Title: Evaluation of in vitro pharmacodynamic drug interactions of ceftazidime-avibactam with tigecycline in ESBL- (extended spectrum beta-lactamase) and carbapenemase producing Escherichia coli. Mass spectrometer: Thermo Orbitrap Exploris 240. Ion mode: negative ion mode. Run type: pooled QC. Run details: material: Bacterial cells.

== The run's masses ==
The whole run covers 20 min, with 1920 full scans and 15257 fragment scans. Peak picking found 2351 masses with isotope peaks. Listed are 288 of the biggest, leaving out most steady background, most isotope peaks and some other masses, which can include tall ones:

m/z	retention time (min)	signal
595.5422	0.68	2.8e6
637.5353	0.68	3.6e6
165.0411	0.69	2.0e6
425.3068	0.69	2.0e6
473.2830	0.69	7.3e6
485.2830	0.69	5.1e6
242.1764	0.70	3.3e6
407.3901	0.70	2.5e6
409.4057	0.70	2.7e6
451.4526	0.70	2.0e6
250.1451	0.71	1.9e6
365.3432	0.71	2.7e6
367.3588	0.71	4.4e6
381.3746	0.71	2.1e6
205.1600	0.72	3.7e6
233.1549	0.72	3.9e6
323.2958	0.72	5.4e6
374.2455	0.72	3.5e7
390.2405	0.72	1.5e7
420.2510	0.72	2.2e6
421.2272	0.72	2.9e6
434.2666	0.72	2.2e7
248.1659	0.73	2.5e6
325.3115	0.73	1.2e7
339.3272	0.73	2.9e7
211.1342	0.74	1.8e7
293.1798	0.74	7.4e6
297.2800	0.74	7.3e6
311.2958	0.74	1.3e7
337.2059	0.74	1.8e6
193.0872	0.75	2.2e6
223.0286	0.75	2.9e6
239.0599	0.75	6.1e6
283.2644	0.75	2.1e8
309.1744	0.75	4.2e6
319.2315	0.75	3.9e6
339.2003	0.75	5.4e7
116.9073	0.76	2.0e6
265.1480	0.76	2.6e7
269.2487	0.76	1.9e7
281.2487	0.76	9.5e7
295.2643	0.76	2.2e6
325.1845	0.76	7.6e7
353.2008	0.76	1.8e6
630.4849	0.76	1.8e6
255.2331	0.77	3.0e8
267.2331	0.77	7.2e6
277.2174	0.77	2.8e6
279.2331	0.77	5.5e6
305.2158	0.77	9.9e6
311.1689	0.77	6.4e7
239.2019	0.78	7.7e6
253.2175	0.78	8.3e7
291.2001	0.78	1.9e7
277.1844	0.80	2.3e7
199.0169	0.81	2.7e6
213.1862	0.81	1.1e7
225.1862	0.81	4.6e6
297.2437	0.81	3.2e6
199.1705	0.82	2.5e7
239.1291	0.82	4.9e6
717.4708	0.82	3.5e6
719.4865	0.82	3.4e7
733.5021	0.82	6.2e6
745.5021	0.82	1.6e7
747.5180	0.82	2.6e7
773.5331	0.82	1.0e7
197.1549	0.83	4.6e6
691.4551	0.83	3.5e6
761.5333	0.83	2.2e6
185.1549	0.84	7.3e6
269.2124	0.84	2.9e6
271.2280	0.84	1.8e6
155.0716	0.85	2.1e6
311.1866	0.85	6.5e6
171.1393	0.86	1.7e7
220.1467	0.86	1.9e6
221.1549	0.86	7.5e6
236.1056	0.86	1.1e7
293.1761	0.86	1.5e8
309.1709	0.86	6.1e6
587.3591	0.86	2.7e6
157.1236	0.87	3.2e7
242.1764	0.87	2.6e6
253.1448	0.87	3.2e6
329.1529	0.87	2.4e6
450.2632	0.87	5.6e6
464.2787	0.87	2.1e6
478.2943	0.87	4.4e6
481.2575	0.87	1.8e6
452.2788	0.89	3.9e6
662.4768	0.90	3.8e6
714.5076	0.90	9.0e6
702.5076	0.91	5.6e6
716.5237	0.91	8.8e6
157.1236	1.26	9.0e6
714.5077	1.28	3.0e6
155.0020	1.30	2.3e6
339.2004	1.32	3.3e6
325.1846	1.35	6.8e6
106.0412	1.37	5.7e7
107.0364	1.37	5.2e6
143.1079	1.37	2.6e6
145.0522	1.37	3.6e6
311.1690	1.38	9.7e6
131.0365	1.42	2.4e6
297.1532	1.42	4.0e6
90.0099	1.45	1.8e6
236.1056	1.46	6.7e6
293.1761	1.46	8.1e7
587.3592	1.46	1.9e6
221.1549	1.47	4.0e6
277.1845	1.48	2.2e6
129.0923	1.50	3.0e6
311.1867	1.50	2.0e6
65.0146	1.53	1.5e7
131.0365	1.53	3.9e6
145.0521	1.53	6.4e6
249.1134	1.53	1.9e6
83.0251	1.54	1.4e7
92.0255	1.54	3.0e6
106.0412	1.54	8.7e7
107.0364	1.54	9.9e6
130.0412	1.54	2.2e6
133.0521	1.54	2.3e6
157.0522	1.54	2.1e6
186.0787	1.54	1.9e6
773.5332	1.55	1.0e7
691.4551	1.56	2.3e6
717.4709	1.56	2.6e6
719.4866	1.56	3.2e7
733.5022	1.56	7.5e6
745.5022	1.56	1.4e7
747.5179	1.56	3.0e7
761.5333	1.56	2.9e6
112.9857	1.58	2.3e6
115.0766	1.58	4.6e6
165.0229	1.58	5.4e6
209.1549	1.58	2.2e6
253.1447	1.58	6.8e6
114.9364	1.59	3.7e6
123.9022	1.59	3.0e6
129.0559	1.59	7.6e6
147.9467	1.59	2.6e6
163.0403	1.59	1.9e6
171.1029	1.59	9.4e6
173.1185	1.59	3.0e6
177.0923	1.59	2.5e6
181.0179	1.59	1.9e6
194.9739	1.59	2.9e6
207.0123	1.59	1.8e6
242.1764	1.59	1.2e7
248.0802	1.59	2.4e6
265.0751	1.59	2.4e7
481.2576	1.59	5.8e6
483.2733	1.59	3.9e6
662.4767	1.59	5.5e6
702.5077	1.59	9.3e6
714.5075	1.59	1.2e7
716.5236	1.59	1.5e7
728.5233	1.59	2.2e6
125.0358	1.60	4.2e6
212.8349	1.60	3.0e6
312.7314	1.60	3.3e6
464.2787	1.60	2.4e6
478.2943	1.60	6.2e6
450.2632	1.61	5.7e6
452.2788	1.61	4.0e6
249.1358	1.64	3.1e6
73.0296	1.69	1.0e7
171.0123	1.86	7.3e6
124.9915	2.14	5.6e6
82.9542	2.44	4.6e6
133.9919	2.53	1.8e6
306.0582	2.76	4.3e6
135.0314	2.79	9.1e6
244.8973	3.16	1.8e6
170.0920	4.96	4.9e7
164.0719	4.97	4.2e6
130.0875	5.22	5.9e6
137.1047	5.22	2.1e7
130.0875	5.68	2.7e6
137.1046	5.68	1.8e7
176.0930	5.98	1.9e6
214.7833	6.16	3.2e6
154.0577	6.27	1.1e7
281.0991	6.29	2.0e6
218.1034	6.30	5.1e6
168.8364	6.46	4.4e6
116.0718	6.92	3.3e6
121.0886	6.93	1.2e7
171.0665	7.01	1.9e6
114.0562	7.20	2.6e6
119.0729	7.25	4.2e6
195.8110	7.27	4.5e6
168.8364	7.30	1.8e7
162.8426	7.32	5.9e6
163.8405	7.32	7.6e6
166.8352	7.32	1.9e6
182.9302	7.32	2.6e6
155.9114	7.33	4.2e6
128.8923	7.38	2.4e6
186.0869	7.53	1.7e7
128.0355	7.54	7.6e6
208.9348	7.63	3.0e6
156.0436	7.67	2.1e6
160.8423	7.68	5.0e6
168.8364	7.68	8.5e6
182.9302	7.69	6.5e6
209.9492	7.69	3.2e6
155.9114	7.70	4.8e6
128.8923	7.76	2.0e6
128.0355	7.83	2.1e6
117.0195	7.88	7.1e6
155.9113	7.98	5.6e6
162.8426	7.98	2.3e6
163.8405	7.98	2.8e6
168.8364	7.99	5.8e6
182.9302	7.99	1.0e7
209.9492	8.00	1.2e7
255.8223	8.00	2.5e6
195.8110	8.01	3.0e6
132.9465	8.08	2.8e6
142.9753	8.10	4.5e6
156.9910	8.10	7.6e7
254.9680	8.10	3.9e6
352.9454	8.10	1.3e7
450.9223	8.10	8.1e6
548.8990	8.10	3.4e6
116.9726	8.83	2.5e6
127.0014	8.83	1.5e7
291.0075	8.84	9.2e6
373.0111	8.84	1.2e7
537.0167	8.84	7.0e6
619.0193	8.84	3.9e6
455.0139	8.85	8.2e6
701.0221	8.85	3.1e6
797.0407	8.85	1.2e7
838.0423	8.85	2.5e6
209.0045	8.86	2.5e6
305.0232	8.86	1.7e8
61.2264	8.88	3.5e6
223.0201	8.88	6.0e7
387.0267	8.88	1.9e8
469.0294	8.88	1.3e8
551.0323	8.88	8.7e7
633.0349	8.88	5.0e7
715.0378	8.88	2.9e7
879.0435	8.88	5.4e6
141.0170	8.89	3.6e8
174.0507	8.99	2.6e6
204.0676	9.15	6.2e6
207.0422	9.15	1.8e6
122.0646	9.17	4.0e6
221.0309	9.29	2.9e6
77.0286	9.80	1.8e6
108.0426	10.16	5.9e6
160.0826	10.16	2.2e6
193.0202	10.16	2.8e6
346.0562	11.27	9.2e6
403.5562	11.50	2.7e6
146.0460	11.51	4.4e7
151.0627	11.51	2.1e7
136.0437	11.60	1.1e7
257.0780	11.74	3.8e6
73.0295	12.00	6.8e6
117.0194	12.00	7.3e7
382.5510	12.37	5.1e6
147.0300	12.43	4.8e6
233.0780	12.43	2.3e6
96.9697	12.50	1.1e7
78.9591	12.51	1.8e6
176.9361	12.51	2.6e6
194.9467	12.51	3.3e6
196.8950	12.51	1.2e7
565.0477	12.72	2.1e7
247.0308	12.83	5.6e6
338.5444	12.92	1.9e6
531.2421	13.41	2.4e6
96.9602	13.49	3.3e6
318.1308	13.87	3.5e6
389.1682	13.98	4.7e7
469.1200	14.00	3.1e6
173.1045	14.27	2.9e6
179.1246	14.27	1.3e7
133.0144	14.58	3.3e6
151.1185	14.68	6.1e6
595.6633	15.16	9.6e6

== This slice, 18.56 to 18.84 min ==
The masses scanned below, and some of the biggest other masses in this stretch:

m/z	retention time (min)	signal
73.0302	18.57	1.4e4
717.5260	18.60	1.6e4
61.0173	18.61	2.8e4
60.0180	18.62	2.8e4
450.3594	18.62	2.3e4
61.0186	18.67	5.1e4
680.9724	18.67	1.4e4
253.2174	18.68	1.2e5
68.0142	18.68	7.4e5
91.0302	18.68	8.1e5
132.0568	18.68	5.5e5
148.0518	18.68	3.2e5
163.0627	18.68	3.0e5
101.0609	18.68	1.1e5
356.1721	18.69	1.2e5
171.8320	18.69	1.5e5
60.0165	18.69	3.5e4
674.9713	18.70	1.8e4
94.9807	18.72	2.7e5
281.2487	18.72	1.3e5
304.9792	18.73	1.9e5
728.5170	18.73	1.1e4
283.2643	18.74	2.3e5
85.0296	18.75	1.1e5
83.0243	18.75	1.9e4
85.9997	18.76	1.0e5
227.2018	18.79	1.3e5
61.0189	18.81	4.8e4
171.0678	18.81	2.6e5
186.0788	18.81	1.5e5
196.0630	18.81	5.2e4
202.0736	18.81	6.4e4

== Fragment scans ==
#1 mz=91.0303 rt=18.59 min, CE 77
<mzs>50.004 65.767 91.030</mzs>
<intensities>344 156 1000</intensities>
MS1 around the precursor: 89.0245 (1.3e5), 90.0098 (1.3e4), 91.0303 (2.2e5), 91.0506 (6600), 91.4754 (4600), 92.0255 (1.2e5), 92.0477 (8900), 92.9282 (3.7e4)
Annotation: Ion C5H3N2-, likely [M-H]- of C5H4N2; structure open. A better scan would help confirm this.
Structure candidates for C5H4N2 [M-H]-, most likely first: 39% Pyrrole-2-carbonitrile, N#Cc1ccc[nH]1; 6% 1H-pyrrole-3-carbonitrile, N#Cc1cc[nH]c1; 55% not listed
Peak assignments: 91.030 precursor; 50.004 C3N- (C2H3N lost)

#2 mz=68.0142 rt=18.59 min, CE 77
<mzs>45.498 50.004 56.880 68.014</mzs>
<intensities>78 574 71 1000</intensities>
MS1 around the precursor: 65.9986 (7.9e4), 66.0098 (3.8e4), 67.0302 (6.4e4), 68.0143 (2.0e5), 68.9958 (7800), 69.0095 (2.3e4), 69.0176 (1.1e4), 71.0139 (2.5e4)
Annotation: Ion C3H2NO-, likely [M-H]- of C3H3NO; structure open. A better scan would help confirm this.
Peak assignments: 68.014 precursor; 50.004 C3N- (H2O lost)

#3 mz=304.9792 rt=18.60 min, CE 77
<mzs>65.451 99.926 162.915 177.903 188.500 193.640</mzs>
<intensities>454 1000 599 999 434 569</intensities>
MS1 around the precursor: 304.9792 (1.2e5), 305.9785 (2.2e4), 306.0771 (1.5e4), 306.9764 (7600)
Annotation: Likely inorganic or metal-containing ion. A better scan would help confirm this.

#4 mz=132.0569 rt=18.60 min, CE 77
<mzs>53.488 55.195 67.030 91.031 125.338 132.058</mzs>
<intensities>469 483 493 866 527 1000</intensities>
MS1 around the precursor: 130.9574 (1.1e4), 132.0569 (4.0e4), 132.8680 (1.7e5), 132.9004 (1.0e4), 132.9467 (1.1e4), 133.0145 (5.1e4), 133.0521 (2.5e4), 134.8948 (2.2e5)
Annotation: Ion C7H6N3-, likely [M-H]- of C7H7N3; structure open.

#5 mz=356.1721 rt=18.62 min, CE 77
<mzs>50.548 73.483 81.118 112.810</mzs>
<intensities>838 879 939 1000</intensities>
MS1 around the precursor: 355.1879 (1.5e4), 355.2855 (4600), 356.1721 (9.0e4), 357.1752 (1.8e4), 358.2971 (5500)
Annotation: Best ion formula, uncertain: C17H26NO7-. A better scan would help confirm this. Some main peaks are unassigned, so the spectrum may be mixed.

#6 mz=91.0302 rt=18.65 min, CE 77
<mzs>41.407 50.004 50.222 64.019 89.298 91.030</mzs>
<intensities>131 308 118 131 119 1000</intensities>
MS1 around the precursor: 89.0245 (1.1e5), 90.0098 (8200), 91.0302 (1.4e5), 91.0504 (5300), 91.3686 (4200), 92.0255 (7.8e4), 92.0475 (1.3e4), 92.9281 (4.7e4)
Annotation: Ion C5H3N2-, likely [M-H]- of C5H4N2; structure open.
Structure candidates for C5H4N2 [M-H]-, most likely first: 11% Pyrrole-2-carbonitrile, N#Cc1ccc[nH]1; 7% 1H-pyrrole-3-carbonitrile, N#Cc1cc[nH]c1; 3% pent-2-enedinitrile, N#CC=CCC#N; 79% not listed
Peak assignments: 91.030 precursor; 64.019 C4H2N- (HCN lost); 50.004 C3N- (C2H3N lost)

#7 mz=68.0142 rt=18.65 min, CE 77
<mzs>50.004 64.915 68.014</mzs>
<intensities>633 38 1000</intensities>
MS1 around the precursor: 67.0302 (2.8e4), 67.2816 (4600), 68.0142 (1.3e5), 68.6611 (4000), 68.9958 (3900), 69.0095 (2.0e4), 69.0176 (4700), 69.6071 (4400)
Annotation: Ion C3H2NO-, likely [M-H]- of C3H3NO; structure open. A better scan would help confirm this.
Peak assignments: 68.014 precursor; 50.004 C3N- (H2O lost)

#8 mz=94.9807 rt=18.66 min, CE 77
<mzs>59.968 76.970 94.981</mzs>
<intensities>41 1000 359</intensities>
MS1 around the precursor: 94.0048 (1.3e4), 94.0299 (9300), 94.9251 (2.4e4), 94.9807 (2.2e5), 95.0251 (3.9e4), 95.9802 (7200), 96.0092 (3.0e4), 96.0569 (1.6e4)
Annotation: Composition CH3O3S-; not identified further. A better scan would help confirm this.
Structure candidates for CH4O3S [M-H]-, most likely first: 26% Methanesulfonic acid, CS(=O)(=O)O; 3% C=S(=O)(O)O; 71% not listed
Peak assignments: 94.981 precursor; 76.970 CHO2S- (H2O lost)

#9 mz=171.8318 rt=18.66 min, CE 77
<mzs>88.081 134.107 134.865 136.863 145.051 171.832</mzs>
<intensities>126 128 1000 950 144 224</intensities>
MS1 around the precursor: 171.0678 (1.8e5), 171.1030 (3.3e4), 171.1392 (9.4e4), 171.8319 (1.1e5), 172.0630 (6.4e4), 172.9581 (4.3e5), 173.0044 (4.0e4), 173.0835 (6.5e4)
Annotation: Likely inorganic or metal-containing ion.

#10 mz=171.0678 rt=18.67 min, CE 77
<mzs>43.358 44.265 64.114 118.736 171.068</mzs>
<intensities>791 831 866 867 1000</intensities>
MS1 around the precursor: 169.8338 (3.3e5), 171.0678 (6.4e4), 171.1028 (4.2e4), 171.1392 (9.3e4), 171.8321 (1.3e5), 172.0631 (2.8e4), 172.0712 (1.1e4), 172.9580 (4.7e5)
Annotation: Best ion formula, uncertain: C9H7N4-. A better scan would help confirm this. The spectrum may be mixed.

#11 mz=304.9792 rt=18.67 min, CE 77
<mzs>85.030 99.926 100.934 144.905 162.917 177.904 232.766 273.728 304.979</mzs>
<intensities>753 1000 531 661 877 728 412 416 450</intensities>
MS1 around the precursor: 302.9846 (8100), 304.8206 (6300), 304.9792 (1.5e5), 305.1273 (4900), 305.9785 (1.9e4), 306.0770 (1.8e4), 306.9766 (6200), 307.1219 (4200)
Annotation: Likely inorganic or metal-containing ion.

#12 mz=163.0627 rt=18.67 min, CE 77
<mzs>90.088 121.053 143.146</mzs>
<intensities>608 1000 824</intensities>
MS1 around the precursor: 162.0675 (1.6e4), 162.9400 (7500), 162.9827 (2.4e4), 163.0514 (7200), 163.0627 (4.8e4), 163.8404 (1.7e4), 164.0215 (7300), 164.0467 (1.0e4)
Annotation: Composition C7H7N4O-; not identified further. A better scan would help confirm this.

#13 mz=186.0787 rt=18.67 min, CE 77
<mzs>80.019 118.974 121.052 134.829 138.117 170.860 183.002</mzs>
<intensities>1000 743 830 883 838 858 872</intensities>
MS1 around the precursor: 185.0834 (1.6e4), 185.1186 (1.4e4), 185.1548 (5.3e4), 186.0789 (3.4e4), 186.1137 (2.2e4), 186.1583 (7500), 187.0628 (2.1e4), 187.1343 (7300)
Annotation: Composition C9H8N5-; not identified further. A better scan would help confirm this. Some main peaks are unassigned, so the spectrum may be mixed.

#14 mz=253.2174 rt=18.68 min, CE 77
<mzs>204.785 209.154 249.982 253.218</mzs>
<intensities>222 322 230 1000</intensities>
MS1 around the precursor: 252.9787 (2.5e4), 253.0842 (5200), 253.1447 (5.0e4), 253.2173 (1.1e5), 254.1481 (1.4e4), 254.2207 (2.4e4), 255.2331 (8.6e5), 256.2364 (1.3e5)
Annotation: Ion C16H29O2-, likely [M-H]- of C16H30O2; structure open.

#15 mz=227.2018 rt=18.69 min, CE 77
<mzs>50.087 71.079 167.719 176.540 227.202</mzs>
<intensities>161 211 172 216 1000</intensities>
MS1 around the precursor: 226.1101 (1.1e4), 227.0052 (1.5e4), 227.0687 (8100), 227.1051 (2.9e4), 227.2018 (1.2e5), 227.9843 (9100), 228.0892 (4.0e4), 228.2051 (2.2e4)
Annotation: Composition C14H27O2-; not identified further. A better scan would help confirm this.

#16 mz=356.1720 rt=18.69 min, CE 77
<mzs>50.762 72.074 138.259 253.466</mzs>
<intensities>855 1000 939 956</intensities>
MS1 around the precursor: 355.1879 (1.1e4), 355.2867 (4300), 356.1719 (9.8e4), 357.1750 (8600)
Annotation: Best ion formula, uncertain: C17H26NO7-. A better scan would help confirm this. Some main peaks are unassigned, so the spectrum may be mixed.

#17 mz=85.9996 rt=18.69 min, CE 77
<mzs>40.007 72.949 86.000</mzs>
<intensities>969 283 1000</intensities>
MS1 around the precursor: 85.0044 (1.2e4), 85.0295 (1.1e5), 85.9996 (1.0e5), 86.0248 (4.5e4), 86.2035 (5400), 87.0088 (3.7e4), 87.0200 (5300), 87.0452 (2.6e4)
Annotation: Composition CN3O2-; not identified further. A better scan would help confirm this.

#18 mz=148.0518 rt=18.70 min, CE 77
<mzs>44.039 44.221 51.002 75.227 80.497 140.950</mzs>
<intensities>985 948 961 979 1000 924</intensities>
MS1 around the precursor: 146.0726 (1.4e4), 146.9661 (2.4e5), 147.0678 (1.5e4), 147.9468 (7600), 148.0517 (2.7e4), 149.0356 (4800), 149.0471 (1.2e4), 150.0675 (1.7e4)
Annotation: Best ion formula, uncertain: C7H6N3O-. A better scan would help confirm this. Some main peaks are unassigned, so the spectrum may be mixed.

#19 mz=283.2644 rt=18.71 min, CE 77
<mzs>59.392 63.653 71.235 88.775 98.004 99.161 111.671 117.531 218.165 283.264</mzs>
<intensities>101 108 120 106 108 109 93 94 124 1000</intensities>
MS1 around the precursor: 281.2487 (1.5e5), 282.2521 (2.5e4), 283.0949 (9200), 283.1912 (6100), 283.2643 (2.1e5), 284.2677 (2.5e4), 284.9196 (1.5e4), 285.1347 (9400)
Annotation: Composition C18H35O2-; not identified further. A better scan would help confirm this.

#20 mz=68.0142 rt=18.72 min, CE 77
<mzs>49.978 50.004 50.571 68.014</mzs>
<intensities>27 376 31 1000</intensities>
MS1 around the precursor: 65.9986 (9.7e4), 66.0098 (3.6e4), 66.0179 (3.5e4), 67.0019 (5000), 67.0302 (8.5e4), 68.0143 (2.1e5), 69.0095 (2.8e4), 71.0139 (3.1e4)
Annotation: Ion C3H2NO-, likely [M-H]- of C3H3NO; structure open. A better scan would help confirm this.
Peak assignments: 68.014 precursor; 50.004 C3N- (H2O lost)

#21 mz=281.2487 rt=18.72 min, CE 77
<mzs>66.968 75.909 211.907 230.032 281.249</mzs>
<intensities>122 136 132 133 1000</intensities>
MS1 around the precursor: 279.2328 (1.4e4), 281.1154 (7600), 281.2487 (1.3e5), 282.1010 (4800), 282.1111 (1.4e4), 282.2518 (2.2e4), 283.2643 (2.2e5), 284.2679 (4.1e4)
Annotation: Composition C18H33O2-; not identified further.

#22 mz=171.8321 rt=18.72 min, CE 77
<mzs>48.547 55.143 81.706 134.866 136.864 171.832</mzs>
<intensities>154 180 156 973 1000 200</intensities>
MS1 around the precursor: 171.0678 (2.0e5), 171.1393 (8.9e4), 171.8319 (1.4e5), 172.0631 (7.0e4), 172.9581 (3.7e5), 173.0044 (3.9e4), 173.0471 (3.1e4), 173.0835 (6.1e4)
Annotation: Likely inorganic or metal-containing ion. A better scan would help confirm this.

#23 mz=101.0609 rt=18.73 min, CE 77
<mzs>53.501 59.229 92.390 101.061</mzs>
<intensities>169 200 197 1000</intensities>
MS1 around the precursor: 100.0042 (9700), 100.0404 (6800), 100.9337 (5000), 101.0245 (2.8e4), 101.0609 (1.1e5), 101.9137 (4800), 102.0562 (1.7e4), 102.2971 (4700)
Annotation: Composition C5H9O2-; not identified further. A better scan would help confirm this.

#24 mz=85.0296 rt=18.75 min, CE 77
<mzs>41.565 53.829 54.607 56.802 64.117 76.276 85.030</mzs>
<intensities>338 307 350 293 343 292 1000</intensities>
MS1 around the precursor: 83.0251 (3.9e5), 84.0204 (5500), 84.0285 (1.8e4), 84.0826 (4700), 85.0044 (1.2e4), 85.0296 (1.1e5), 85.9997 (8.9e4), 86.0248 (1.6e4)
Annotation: Best ion formula, uncertain: C4H5O2-. A better scan would help confirm this. Some main peaks are unassigned, so the spectrum may be mixed.

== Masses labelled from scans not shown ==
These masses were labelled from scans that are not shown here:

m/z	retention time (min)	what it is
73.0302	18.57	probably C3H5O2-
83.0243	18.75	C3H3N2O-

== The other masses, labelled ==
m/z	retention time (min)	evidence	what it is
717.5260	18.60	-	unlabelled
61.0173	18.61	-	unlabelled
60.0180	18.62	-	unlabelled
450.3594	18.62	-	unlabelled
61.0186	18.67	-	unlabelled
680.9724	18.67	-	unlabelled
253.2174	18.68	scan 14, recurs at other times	probably C16H30O2 [M-H]- (perhaps background, or a peak's tail)
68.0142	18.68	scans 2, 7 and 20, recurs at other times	probably C3H3NO [M-H]- (perhaps background, or a peak's tail)
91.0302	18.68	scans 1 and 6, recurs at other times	probably C5H4N2 [M-H]- (perhaps background, or a peak's tail)
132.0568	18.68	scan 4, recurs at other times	probably C7H7N3 [M-H]- (perhaps background, or a peak's tail)
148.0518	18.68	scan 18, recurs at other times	tentatively C7H6N3O- (the spectrum may be mixed) (perhaps background, or a peak's tail)
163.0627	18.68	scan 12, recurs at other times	probably C7H7N4O- (perhaps background, or a peak's tail)
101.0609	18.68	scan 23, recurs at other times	probably C5H9O2- (perhaps background, or a peak's tail)
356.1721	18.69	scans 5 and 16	tentatively C17H26NO7- (the spectrum may be mixed)
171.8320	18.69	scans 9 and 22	probably an inorganic or metal-containing ion
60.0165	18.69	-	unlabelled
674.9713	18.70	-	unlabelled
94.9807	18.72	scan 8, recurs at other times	probably CH3O3S- (perhaps background, or a peak's tail)
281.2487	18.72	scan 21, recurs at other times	probably C18H33O2- (perhaps background, or a peak's tail)
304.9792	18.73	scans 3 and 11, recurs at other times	probably an inorganic or metal-containing ion (perhaps background, or a peak's tail)
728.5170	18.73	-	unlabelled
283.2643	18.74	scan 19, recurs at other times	probably C18H35O2- (perhaps background, or a peak's tail)
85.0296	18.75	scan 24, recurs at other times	tentatively C4H5O2- (the spectrum may be mixed) (perhaps background, or a peak's tail)
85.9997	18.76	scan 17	probably CN3O2-
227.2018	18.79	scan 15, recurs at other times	probably C14H27O2- (perhaps background, or a peak's tail)
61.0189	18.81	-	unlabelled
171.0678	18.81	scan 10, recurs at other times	tentatively C9H7N4- (the spectrum may be mixed) (perhaps background, or a peak's tail)
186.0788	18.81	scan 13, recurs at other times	probably C9H8N5- (the spectrum may be mixed) (perhaps background, or a peak's tail)
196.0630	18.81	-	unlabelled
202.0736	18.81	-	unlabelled